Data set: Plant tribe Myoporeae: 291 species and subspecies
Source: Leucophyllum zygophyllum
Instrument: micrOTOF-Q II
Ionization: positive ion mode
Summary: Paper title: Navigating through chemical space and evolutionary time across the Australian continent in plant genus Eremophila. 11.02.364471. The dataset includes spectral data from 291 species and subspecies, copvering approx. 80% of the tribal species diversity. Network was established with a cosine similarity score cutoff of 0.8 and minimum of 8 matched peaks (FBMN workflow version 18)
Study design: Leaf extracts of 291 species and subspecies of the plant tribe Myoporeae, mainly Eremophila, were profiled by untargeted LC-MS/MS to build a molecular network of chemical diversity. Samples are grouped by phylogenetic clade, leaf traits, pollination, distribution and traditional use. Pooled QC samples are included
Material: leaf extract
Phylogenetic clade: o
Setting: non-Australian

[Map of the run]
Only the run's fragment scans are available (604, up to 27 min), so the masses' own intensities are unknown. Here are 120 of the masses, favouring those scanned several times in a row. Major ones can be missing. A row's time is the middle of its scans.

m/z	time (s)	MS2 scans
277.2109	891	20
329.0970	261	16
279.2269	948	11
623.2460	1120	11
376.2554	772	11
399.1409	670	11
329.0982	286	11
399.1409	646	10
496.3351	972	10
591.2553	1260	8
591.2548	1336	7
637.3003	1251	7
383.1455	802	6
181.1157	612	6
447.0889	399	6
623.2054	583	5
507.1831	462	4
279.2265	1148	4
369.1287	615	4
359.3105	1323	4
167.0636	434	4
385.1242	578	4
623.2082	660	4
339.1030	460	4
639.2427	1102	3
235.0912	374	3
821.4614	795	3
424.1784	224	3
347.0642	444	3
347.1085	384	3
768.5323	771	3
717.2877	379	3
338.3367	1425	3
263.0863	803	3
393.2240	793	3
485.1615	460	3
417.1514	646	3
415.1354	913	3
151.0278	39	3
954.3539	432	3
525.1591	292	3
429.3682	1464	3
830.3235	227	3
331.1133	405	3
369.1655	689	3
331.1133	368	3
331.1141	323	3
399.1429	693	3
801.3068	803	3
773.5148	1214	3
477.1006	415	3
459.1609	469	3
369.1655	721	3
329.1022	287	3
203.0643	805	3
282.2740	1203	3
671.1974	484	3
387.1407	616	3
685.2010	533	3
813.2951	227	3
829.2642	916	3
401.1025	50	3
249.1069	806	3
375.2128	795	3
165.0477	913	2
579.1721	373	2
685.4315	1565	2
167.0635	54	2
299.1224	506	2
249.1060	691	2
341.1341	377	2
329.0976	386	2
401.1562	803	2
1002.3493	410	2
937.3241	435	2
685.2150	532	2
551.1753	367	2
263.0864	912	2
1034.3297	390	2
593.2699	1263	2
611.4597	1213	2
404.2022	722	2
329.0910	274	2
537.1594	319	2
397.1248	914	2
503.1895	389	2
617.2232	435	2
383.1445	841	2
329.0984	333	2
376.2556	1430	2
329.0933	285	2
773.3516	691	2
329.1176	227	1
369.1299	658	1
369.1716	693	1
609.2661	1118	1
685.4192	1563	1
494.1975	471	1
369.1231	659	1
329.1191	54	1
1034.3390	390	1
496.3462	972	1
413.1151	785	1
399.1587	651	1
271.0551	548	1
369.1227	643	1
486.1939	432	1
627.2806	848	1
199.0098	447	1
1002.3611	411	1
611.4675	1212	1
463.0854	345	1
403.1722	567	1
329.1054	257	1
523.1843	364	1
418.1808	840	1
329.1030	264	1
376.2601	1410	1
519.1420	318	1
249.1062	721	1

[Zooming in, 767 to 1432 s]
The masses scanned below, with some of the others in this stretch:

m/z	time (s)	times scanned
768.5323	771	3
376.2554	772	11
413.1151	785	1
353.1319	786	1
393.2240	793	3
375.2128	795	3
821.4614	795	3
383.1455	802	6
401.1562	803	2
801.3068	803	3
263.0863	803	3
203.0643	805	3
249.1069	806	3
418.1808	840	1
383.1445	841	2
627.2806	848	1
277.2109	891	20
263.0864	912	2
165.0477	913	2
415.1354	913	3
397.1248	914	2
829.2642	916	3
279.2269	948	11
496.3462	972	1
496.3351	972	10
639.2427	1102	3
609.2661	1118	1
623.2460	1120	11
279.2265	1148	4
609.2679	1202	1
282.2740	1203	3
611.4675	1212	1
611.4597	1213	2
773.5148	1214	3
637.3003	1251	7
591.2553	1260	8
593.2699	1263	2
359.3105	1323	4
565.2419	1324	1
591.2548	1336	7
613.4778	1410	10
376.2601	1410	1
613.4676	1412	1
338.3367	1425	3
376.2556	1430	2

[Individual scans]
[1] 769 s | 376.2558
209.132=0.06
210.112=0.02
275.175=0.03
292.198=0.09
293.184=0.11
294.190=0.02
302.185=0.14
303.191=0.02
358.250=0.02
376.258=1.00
[M+H]+ of C21H33N3O3, probably CC(C)(C)C(=O)Nc1cc(NC(=O)C(C)(C)C)cc(NC(=O)C(C)(C)C)c1. (p = 0.75).
Annotated peaks: 210.112: C11H16NO3+; 275.175: C16H23N2O2+ (*c1cc(NC(=O)C(C)(C)C)cc(NC(=O)C(C)(C)C)c1); 292.198: C16H26N3O2+ (*Nc1cc(NC(=O)C(C)(C)C)cc(NC(=O)C(C)(C)C)c1); 293.184: C16H25N2O3+ (loss of C5H9N); 302.185: C17H24N3O2+ (loss of C4H10O); 358.250: C21H32N3O2+ (loss of H2O); 376.258: precursor
Candidates for C21H33N3O3 [M+H]+, with the chance of each: CC(C)(C)C(=O)Nc1cc(NC(=O)C(C)(C)C)cc(NC(=O)C(C)(C)C)c1 (75%); none of these (25%)

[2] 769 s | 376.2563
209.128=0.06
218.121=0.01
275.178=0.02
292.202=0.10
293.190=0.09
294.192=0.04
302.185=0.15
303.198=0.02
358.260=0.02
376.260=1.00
[M+H]+ of C21H33N3O3; best candidate, uncertain: CC(C)(C)C(=O)Nc1cc(NC(=O)C(C)(C)C)cc(NC(=O)C(C)(C)C)c1. A better scan would help confirm this. (p = 0.56).
Annotated peaks: 209.128: C11H17N2O2+; 275.178: C16H23N2O2+; 302.185: C17H24N3O2+ (loss of C4H10O); 303.198: C19H27O3+ (loss of C2H7N3); 376.260: precursor
Candidates for C21H33N3O3 [M+H]+, with the chance of each: CC(C)(C)C(=O)Nc1cc(NC(=O)C(C)(C)C)cc(NC(=O)C(C)(C)C)c1 (56%); none of these (44%)

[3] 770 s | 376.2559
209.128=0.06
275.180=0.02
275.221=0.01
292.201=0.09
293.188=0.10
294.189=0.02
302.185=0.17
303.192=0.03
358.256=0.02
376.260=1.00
Ion formula probably C21H34N3O3+. (p = 0.63).
Annotated peaks: 209.128: C11H17N2O2+; 292.201: C16H26N3O2+ (loss of C5H8O); 302.185: C17H24N3O2+ (loss of C4H10O); 303.192: C19H27O3+ (loss of C2H7N3); 376.260: precursor
Candidates for C21H33N3O3 [M+H]+, with the chance of each: CC(C)(C)C(=O)Nc1cc(NC(=O)C(C)(C)C)cc(NC(=O)C(C)(C)C)c1 (43%); CC(C)CC(=O)Nc1cc(NC(=O)C(C)(C)C)cc(NC(=O)C(C)(C)C)c1 (4%); none of these (53%)

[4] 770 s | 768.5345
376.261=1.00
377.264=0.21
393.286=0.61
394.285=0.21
Appears at about the same time as scan 1, and the two masses fit one molecule, C21H33N3O3, as [M+H]+ there and [2M+NH4]+ here. [2M+NH4]+ of C21H33N3O3; best candidate, uncertain: CC(C)(C)C(=O)Nc1cc(NC(=O)C(C)(C)C)cc(NC(=O)C(C)(C)C)c1. Another ion of the same compound would help confirm this. (p = 0.59)

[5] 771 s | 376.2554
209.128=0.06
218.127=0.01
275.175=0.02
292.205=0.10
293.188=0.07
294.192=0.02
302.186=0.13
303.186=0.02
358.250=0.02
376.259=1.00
Ion formula probably C21H34N3O3+. (p = 0.63).
Annotated peaks: 209.128: C11H17N2O2+; 218.127: C12H16N3O+; 275.175: C16H23N2O2+; 302.186: C17H24N3O2+ (loss of C4H10O); 358.250: C21H32N3O2+ (loss of H2O); 376.259: precursor
Candidates for C21H33N3O3 [M+H]+, with the chance of each: CC(C)(C)C(=O)Nc1cc(NC(=O)C(C)(C)C)cc(NC(=O)C(C)(C)C)c1 (43%); CC(C)CC(=O)Nc1cc(NC(=O)C(C)(C)C)cc(NC(=O)C(C)(C)C)c1 (4%); none of these (53%)

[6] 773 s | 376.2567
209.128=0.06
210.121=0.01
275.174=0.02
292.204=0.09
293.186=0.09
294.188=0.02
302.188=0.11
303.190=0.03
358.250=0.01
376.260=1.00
Ion formula probably C21H34N3O3+. (p = 0.63).
Annotated peaks: 209.128: C11H17N2O2+; 275.174: C16H23N2O2+; 293.186: C16H25N2O3+ (loss of C5H9N); 302.188: C17H24N3O2+ (loss of C4H10O); 358.250: C21H32N3O2+ (loss of H2O); 376.260: precursor
Candidates for C21H33N3O3 [M+H]+, with the chance of each: CC(C)(C)C(=O)Nc1cc(NC(=O)C(C)(C)C)cc(NC(=O)C(C)(C)C)c1 (43%); CC(C)CC(=O)Nc1cc(NC(=O)C(C)(C)C)cc(NC(=O)C(C)(C)C)c1 (4%); none of these (53%)

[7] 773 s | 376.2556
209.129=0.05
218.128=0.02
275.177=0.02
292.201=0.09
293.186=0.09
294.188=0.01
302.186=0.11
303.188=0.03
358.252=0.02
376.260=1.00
[M+H]+ of C21H33N3O3, probably CC(C)(C)C(=O)Nc1cc(NC(=O)C(C)(C)C)cc(NC(=O)C(C)(C)C)c1. (p = 0.75).
Annotated peaks: 209.129: C11H17N2O2+; 218.128: C12H16N3O+; 275.177: C16H23N2O2+ (*c1cc(NC(=O)C(C)(C)C)cc(NC(=O)C(C)(C)C)c1); 292.201: C16H26N3O2+ (*Nc1cc(NC(=O)C(C)(C)C)cc(NC(=O)C(C)(C)C)c1); 302.186: C17H24N3O2+ (loss of C4H10O); 358.252: C21H32N3O2+ (loss of H2O); 376.260: precursor
Candidates for C21H33N3O3 [M+H]+, with the chance of each: CC(C)(C)C(=O)Nc1cc(NC(=O)C(C)(C)C)cc(NC(=O)C(C)(C)C)c1 (75%); none of these (25%)

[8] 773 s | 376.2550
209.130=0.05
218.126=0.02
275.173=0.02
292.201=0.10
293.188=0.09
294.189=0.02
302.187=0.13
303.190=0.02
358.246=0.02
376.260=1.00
Ion formula probably C21H34N3O3+. (p = 0.63).
Annotated peaks: 209.130: C11H17N2O2+; 275.173: C16H23N2O2+; 292.201: C16H26N3O2+ (loss of C5H8O); 302.187: C17H24N3O2+ (loss of C4H10O); 358.246: C21H32N3O2+ (loss of H2O); 376.260: precursor
Candidates for C21H33N3O3 [M+H]+, with the chance of each: CC(C)(C)C(=O)Nc1cc(NC(=O)C(C)(C)C)cc(NC(=O)C(C)(C)C)c1 (43%); CC(C)CC(=O)Nc1cc(NC(=O)C(C)(C)C)cc(NC(=O)C(C)(C)C)c1 (4%); none of these (53%)

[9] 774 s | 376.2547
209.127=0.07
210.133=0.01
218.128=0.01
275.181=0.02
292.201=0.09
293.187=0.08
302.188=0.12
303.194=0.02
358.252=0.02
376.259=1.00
[M+H]+ of C21H33N3O3, probably CC(C)(C)C(=O)Nc1cc(NC(=O)C(C)(C)C)cc(NC(=O)C(C)(C)C)c1. (p = 0.75).
Annotated peaks: 209.127: C11H17N2O2+; 218.128: C12H16N3O+; 292.201: C16H26N3O2+ (*Nc1cc(NC(=O)C(C)(C)C)cc(NC(=O)C(C)(C)C)c1); 302.188: C17H24N3O2+ (loss of C4H10O); 303.194: C19H27O3+ (loss of C2H7N3); 358.252: C21H32N3O2+ (loss of H2O); 376.259: precursor
Candidates for C21H33N3O3 [M+H]+, with the chance of each: CC(C)(C)C(=O)Nc1cc(NC(=O)C(C)(C)C)cc(NC(=O)C(C)(C)C)c1 (75%); none of these (25%)

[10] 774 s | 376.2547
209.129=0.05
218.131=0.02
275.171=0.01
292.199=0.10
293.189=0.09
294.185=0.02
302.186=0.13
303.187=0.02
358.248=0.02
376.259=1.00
[M+H]+ of C21H33N3O3, probably CC(C)(C)C(=O)Nc1cc(NC(=O)C(C)(C)C)cc(NC(=O)C(C)(C)C)c1. (p = 0.75).
Annotated peaks: 209.129: C11H17N2O2+; 292.199: C16H26N3O2+ (*Nc1cc(NC(=O)C(C)(C)C)cc(NC(=O)C(C)(C)C)c1); 294.185: C20H24NO+; 302.186: C17H24N3O2+ (loss of C4H10O); 358.248: C21H32N3O2+ (loss of H2O); 376.259: precursor
Candidates for C21H33N3O3 [M+H]+, with the chance of each: CC(C)(C)C(=O)Nc1cc(NC(=O)C(C)(C)C)cc(NC(=O)C(C)(C)C)c1 (75%); none of these (25%)

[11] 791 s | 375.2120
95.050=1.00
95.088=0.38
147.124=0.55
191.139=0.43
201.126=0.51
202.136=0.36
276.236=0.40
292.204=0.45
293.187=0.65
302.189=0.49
[M+H-2H2O]+ of C22H34O7; probably Forskolin, C=CC1(C)CC(=O)C2(O)C(C)(O1)C(OC(C)=O)C(O)C1C(C)(C)CCC(O)C12C or a near isomer. A better scan would help confirm this. (p = 0.71).
Annotated peaks: 95.050: C6H7O+; 201.126: C14H17O+; 293.187: C21H25O+
Candidates for C22H34O7 [M+H-2H2O]+, with the chance of each: Forskolin, C=CC1(C)CC(=O)C2(O)C(C)(O1)C(OC(C)=O)C(O)C1C(C)(C)CCC(O)C12C (14%); Isoforskolin, C=CC1(C)CC(=O)C2(O)C(C)(O1)C(O)C(OC(C)=O)C1C(C)(C)CCC(O)C12C (4%); none of these (82%)

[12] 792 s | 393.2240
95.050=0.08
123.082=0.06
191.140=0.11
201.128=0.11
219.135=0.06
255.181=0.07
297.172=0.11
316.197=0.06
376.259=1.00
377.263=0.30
Comes out with scan 11, and the two masses fit one molecule, C22H34O7, as [M+H-2H2O]+ there and [M+H-H2O]+ here. That would make the ion C22H33O6+.

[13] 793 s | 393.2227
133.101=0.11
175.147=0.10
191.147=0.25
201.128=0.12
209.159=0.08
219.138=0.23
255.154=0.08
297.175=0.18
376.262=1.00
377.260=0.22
Appears at about the same time as scan 11, and the two masses fit one molecule, C22H34O7, as [M+H-2H2O]+ there and [M+H-H2O]+ here. So this ion is probably C22H33O6+.

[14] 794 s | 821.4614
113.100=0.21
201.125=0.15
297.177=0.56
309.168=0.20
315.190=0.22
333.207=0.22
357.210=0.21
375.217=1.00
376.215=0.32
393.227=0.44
Appears at about the same time as scan 11, and the two masses fit one molecule, C22H34O7, as [M+H-2H2O]+ there and [2M+H]+ here. The ion is then C44H69O14+.
Annotated peaks: 201.125: C14H17O+; 309.168: C17H25O5+; 333.207: C20H29O4+; 375.217: C22H31O5+; 393.227: C22H33O6+

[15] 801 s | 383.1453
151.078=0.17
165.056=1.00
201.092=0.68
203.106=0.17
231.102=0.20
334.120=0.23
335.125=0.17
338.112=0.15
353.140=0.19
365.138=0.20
[M+H-H2O]+ of C22H24O7; probably COc1ccc(C2OCC3C(c4cc(OC)c5c(c4)OCO5)OCC23)cc1OC or a near isomer. (p = 0.84). Class: Furanoid lignans.
Annotated peaks: 165.056: C9H9O3+; 201.092: C13H13O2+; 203.106: C13H15O2+; 231.102: C14H15O3+; 335.125: C21H19O4+ (loss of CH4O2); 353.140: C21H21O5+ (loss of CH2O); 365.138: C22H21O5+ (loss of H2O)
Candidates for C22H24O7 [M+H-H2O]+, with the chance of each: COc1ccc(C2OCC3C(c4cc(OC)c5c(c4)OCO5)OCC23)cc1OC (37%); aschantin, COc1cc(C2OCC3C(c4ccc5c(c4)OCO5)OCC23)cc(OC)c1OC (4%); none of these (59%)

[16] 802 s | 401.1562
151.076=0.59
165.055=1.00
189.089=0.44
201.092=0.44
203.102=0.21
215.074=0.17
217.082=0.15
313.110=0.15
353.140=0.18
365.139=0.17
Appears at about the same time as scan 15, and together they fit one molecule, C22H24O7, as [M+H-H2O]+ there and [M+H]+ here. That would make the ion C22H25O7+.
Annotated peaks: 151.076: C9H11O2+; 165.055: C9H9O3+; 189.089: C12H13O2+; 201.092: C13H13O2+; 313.110: C18H17O5+ (loss of C4H8O2); 353.140: C21H21O5+ (loss of CH4O2); 365.139: C22H21O5+ (loss of 2 H2O)

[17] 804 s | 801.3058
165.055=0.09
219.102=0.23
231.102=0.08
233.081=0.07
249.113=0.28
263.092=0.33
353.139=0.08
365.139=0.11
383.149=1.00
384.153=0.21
Comes out with scan 15, and together they fit one molecule, C22H24O7, as [M+H-H2O]+ there and [2M+H]+ here. The ion is then C44H49O14+.
Annotated peaks: 165.055: C9H9O3+; 219.102: C13H15O3+; 231.102: C14H15O3+; 233.081: C13H13O4+; 249.113: C14H17O4+; 263.092: C14H15O5+; 353.139: C21H21O5+; 365.139: C22H21O5+; 383.149: C22H23O6+

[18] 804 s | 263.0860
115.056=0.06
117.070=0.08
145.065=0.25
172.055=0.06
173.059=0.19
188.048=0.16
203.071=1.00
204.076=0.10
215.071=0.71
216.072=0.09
Reads as metal adduct ion. (p = 0.55)

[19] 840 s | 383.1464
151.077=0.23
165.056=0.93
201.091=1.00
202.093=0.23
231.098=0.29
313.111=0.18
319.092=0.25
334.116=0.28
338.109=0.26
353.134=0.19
[M+H-H2O]+ of C22H24O7; probably COc1ccc(C2OCC3C(c4cc(OC)c5c(c4)OCO5)OCC23)cc1OC or a near isomer. (p = 0.81).
Annotated peaks: 151.077: C9H11O2+; 165.056: C9H9O3+; 201.091: C13H13O2+; 353.134: C21H21O5+ (loss of CH2O)
Candidates for C22H24O7 [M+H-H2O]+, with the chance of each: COc1ccc(C2OCC3C(c4cc(OC)c5c(c4)OCO5)OCC23)cc1OC (24%); aschantin, COc1cc(C2OCC3C(c4ccc5c(c4)OCO5)OCC23)cc(OC)c1OC (4%); none of these (72%)

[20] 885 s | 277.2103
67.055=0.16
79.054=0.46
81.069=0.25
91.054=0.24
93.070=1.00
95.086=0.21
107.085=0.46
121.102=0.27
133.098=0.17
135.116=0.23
Ion formula probably C16H30NaO2+. A better scan would help confirm this. (p = 0.59).
Annotated peaks: 67.055: C5H7+; 79.054: C6H7+; 91.054: C7H7+; 93.070: C7H9+; 95.086: C7H11+; 121.102: C9H13+

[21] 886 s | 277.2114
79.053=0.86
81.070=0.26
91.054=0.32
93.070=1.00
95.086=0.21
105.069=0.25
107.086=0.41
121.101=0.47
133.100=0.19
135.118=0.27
Ion formula probably C16H30NaO2+. A better scan would help confirm this. (p = 0.64).
Annotated peaks: 81.070: C6H9+; 91.054: C7H7+; 93.070: C7H9+; 95.086: C7H11+; 107.086: C8H11+; 121.101: C9H13+; 135.118: C10H15+

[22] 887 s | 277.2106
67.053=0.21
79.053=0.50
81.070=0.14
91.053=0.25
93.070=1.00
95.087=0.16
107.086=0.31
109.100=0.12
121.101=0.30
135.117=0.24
Ion formula probably C16H30NaO2+. A better scan would help confirm this. (p = 0.64).
Annotated peaks: 81.070: C6H9+; 93.070: C7H9+; 95.087: C7H11+; 107.086: C8H11+; 121.101: C9H13+; 135.117: C10H15+

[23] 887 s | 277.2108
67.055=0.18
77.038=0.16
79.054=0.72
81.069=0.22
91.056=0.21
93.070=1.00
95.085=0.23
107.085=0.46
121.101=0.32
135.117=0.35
Ion formula probably C16H30NaO2+. A better scan would help confirm this. (p = 0.67).
Annotated peaks: 67.055: C5H7+; 91.056: C7H7+; 93.070: C7H9+; 95.085: C7H11+; 107.085: C8H11+; 121.101: C9H13+; 135.117: C10H15+

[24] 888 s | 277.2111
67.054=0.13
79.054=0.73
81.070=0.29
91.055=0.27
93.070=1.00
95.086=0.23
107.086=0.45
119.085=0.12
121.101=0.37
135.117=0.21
Ion formula probably C16H30NaO2+. A better scan would help confirm this. (p = 0.67).
Annotated peaks: 67.054: C5H7+; 79.054: C6H7+; 81.070: C6H9+; 91.055: C7H7+; 93.070: C7H9+; 95.086: C7H11+; 107.086: C8H11+; 121.101: C9H13+; 135.117: C10H15+

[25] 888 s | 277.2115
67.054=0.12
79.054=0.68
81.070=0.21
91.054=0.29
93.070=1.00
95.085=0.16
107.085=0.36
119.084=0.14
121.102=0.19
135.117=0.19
Ion formula probably C16H30NaO2+. A better scan would help confirm this. (p = 0.68).
Annotated peaks: 79.054: C6H7+; 81.070: C6H9+; 91.054: C7H7+; 93.070: C7H9+; 107.085: C8H11+; 121.102: C9H13+; 135.117: C10H15+

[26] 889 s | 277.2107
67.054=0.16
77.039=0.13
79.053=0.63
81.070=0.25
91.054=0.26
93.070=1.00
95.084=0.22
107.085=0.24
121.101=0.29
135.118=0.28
Ion formula probably C16H30NaO2+. A better scan would help confirm this. (p = 0.68).
Annotated peaks: 67.054: C5H7+; 77.039: C6H5+; 81.070: C6H9+; 91.054: C7H7+; 93.070: C7H9+; 107.085: C8H11+; 121.101: C9H13+; 135.118: C10H15+

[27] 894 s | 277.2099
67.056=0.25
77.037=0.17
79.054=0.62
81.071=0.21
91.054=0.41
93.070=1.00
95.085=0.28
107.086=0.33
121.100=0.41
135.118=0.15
Ion formula probably C16H30NaO2+. A better scan would help confirm this. (p = 0.53).
Annotated peaks: 67.056: C5H7+; 79.054: C6H7+; 81.071: C6H9+; 91.054: C7H7+; 93.070: C7H9+; 95.085: C7H11+; 107.086: C8H11+; 135.118: C10H15+

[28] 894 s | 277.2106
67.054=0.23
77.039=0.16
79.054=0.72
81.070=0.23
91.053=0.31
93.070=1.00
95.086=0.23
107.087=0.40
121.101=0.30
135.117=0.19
Ion formula probably C16H30NaO2+. A better scan would help confirm this. (p = 0.52).
Annotated peaks: 67.054: C5H7+; 77.039: C6H5+; 79.054: C6H7+; 81.070: C6H9+; 93.070: C7H9+; 95.086: C7H11+; 107.087: C8H11+; 121.101: C9H13+; 135.117: C10H15+

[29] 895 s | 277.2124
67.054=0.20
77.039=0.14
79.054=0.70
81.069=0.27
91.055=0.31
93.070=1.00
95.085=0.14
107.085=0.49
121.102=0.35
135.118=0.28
Ion formula probably C18H29O2+. A better scan would help confirm this. (p = 0.62).
Annotated peaks: 67.054: C5H7+; 77.039: C6H5+; 79.054: C6H7+; 81.069: C6H9+; 91.055: C7H7+; 93.070: C7H9+; 95.085: C7H11+; 107.085: C8H11+; 121.102: C9H13+; 135.118: C10H15+

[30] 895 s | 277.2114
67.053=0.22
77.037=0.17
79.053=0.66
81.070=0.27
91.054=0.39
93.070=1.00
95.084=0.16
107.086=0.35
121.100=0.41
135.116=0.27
Ion formula probably C16H30NaO2+. A better scan would help confirm this. (p = 0.56).
Annotated peaks: 81.070: C6H9+; 91.054: C7H7+; 93.070: C7H9+; 107.086: C8H11+; 135.116: C10H15+

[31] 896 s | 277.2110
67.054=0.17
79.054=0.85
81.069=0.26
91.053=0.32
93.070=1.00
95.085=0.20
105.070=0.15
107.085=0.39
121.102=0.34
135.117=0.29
Ion formula probably C16H30NaO2+. A better scan would help confirm this. (p = 0.57).
Annotated peaks: 67.054: C5H7+; 93.070: C7H9+; 95.085: C7H11+; 105.070: C8H9+; 107.085: C8H11+; 121.102: C9H13+; 135.117: C10H15+

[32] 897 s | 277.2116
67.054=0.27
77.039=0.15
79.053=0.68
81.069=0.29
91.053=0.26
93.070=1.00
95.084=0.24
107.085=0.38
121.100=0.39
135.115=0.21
Ion formula probably C16H30NaO2+. A better scan would help confirm this. (p = 0.60).
Annotated peaks: 67.054: C5H7+; 77.039: C6H5+; 81.069: C6H9+; 93.070: C7H9+; 107.085: C8H11+

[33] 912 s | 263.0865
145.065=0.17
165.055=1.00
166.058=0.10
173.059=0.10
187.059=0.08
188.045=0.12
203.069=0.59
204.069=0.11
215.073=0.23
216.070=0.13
Likely calcium adduct ion: CaC12H17NO3+. (p = 0.52)

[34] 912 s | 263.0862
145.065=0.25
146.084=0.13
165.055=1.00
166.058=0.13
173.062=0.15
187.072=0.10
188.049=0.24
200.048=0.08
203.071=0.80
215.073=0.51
Likely calcium adduct ion: CaC12H17NO3+. (p = 0.52)

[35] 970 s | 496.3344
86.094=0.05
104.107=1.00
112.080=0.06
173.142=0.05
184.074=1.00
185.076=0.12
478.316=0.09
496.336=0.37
The ion is C24H51NO7P+. A better scan would help confirm this. (p = 0.97).
Annotated peaks: 104.107: C5H14NO+; 496.336: precursor

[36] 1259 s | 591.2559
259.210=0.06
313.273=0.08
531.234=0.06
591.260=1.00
Ion formula probably C32H40NaO9+.

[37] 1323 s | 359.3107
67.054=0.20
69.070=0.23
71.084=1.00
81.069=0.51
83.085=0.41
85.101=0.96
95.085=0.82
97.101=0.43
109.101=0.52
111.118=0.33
Ion formula probably C21H43O4+. A better scan would help confirm this. (p = 0.54).
Annotated peaks: 67.054: C5H7+; 69.070: C5H9+; 71.084: C5H11+; 81.069: C6H9+; 83.085: C6H11+; 85.101: C6H13+; 95.085: C7H11+; 97.101: C7H13+; 109.101: C8H13+; 111.118: C8H15+

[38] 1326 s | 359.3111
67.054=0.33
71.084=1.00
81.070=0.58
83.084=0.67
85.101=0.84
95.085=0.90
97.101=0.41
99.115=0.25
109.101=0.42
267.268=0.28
Tentatively the lipid MG 18:0 (C21H42O4, [M+H]+). A better scan would help confirm this. (p = 0.59).
Annotated peaks: 67.054: C5H7+; 71.084: C5H11+; 81.070: C6H9+; 83.084: C6H11+; 85.101: C6H13+; 95.085: C7H11+; 97.101: C7H13+; 99.115: C7H15+; 109.101: C8H13+; 267.268: C18H35O+ (loss of C3H8O3)

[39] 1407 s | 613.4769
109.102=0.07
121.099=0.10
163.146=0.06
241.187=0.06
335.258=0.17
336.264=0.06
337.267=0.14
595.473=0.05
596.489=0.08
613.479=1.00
Ion formula probably C39H65O5+.
Annotated peaks: 109.102: C8H13+; 121.099: C9H13+; 163.146: C12H19+; 335.258: C21H35O3+; 595.473: C39H63O4+ (loss of H2O); 613.479: precursor

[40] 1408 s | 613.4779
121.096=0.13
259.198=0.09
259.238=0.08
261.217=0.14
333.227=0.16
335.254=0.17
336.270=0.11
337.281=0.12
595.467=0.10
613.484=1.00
The ion is C39H65O5+. A better scan would help confirm this.

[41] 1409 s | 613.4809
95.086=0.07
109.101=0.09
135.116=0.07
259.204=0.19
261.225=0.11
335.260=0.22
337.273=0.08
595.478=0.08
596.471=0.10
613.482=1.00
Ion formula probably C39H65O5+.
Annotated peaks: 95.086: C7H11+; 109.101: C8H13+; 135.116: C10H15+; 259.204: C18H27O+; 335.260: C21H35O3+; 337.273: C21H37O3+; 595.478: C39H63O4+ (loss of H2O); 613.482: precursor

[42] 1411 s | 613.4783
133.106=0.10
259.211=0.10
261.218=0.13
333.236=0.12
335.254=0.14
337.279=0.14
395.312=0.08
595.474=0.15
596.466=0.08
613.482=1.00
Ion formula probably C39H65O5+.

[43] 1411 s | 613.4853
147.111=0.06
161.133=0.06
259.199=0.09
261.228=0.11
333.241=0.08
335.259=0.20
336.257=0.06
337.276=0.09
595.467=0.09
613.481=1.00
Likely formula C39H64O5 ([M+H]+, ion C39H65O5+). (p = 0.74).
Annotated peaks: 161.133: C12H17+; 333.241: C21H33O3+; 335.259: C21H35O3+; 337.276: C21H37O3+; 595.467: C39H63O4+ (loss of H2O); 613.481: precursor

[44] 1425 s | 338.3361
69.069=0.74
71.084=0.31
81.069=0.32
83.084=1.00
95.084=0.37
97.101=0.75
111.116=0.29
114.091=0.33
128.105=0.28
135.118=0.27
Ion formula probably C22H44NO+. (p = 0.80).
Annotated peaks: 69.069: C5H9+; 71.084: C5H11+; 81.069: C6H9+; 83.084: C6H11+; 95.084: C7H11+; 97.101: C7H13+; 111.116: C8H15+; 114.091: C6H12NO+; 135.118: C10H15+

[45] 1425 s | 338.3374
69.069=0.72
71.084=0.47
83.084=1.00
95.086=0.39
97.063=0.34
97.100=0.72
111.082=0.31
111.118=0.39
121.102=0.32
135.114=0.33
Ion formula probably C22H44NO+. (p = 0.80).
Annotated peaks: 69.069: C5H9+; 71.084: C5H11+; 83.084: C6H11+; 95.086: C7H11+; 97.100: C7H13+; 111.118: C8H15+; 121.102: C9H13+

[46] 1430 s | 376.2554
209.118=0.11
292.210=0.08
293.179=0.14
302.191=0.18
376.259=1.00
Ion formula probably C21H34N3O3+. A better scan would help confirm this.

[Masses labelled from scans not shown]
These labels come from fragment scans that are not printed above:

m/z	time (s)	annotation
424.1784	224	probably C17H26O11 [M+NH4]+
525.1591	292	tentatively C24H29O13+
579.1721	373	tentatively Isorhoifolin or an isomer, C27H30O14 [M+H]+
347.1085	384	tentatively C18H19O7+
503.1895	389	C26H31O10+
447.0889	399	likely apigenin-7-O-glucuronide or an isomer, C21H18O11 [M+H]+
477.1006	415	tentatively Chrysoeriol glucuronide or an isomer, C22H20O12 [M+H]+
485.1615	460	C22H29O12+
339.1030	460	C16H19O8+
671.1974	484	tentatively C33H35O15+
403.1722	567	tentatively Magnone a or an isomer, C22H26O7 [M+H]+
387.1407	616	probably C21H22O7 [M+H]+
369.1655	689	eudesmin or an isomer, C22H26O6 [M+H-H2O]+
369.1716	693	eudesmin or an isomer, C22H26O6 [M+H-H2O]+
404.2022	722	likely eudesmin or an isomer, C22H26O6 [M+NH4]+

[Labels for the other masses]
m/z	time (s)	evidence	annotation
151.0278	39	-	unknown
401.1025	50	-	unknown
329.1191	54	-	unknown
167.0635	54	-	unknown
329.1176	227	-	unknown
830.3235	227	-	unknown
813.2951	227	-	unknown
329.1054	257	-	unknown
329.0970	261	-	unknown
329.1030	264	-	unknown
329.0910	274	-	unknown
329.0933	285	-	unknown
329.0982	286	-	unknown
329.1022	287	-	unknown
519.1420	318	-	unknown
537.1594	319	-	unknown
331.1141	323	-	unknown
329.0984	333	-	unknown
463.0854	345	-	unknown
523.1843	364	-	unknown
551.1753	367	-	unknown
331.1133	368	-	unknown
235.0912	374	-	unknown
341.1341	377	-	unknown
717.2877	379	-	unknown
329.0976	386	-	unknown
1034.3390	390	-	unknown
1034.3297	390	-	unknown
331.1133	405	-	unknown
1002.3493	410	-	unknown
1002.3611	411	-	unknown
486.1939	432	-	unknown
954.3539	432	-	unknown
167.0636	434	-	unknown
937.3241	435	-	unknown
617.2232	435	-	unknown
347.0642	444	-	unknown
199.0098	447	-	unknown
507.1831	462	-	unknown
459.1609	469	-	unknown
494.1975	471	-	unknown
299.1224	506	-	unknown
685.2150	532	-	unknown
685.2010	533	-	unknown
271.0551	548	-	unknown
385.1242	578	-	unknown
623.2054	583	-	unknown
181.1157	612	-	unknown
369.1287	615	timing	probably [M+H-H2O]+ of the molecule that gives 387.1407 (C21H22O7)
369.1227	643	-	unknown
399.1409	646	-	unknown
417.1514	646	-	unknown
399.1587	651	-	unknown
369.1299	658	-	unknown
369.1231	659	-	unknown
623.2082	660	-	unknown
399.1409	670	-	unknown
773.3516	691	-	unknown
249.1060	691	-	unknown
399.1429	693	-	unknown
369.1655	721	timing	probably [M+H-H2O]+ of the molecule that gives 404.2022 (likely eudesmin or an isomer)
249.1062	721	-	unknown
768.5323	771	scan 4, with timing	probably [2M+NH4]+ of the molecule that gives 376.2554 (C21H33N3O3), usually a lab contaminant
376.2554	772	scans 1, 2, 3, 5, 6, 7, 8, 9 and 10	likely CC(C)(C)C(=O)Nc1cc(NC(=O)C(C)(C)C)cc(NC(=O)C(C)(C)C)c1, C21H33N3O3 [M+H]+, usually a lab contaminant
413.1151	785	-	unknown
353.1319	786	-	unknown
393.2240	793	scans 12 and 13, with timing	probably [M+H-H2O]+ of the molecule that gives 375.2128 (likely Forskolin or an isomer)
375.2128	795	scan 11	likely Forskolin or an isomer, C22H34O7 [M+H-2H2O]+
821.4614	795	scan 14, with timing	probably [2M+H]+ of the molecule that gives 375.2128 (likely Forskolin or an isomer)
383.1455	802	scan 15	likely COc1ccc(C2OCC3C(c4cc(OC)c5c(c4)OCO5)OCC23)cc1OC or an isomer, C22H24O7 [M+H-H2O]+
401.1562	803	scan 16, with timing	probably [M+H]+ of the molecule that gives 383.1455 (C22H24O7)
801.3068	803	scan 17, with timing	probably [2M+H]+ of the molecule that gives 383.1455 (C22H24O7)
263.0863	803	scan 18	probably a metal adduct ion
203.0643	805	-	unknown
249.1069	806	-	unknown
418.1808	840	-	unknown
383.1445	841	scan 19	likely COc1ccc(C2OCC3C(c4cc(OC)c5c(c4)OCO5)OCC23)cc1OC or an isomer, C22H24O7 [M+H-H2O]+
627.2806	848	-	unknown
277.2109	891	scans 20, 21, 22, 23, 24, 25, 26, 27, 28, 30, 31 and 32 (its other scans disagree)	tentatively C16H30NaO2+
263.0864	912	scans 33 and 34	probably a calcium adduct ion
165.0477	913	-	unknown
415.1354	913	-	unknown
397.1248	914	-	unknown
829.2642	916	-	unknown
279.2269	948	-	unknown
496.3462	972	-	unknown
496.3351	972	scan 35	probably C24H51NO7P+
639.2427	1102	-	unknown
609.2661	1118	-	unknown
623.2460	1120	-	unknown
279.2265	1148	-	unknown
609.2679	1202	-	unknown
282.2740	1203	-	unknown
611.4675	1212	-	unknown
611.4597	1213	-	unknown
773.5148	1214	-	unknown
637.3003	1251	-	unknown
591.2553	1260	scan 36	tentatively C32H40NaO9+
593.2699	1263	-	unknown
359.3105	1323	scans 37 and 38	tentatively MG 18:0, C21H42O4 [M+H]+
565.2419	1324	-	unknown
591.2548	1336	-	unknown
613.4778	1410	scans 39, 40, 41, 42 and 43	probably C39H64O5 [M+H]+
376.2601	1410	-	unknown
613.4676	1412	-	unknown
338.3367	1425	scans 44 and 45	tentatively C22H44NO+
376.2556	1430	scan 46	tentatively C21H34N3O3+
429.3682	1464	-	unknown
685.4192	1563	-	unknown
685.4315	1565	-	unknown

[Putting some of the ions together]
- At 616 s, 2 masses probably come from one molecule, C21H22O7: 387.1407 [M+H]+ and 369.1287 [M+H-H2O]+.
- At 722 s, 2 masses probably come from one molecule, likely eudesmin or an isomer (C22H26O6): 404.2022 [M+NH4]+ and 369.1655 [M+H-H2O]+.
- At 772 s, 2 masses probably come from one molecule, likely CC(C)(C)C(=O)Nc1cc(NC(=O)C(C)(C)C)cc(NC(=O)C(C)(C)C)c1 (C21H33N3O3), usually a lab contaminant: 376.2554 [M+H]+ and 768.5323 [2M+NH4]+.
- At 795 s, 3 masses probably come from one molecule, likely Forskolin or an isomer (C22H34O7): 375.2128 [M+H-2H2O]+, 393.2240 [M+H-H2O]+ and 821.4614 [2M+H]+.
- At 802 s, 3 masses probably come from one molecule, likely COc1ccc(C2OCC3C(c4cc(OC)c5c(c4)OCO5)OCC23)cc1OC or an isomer (C22H24O7): 383.1455 [M+H-H2O]+, 401.1562 [M+H]+ and 801.3068 [2M+H]+.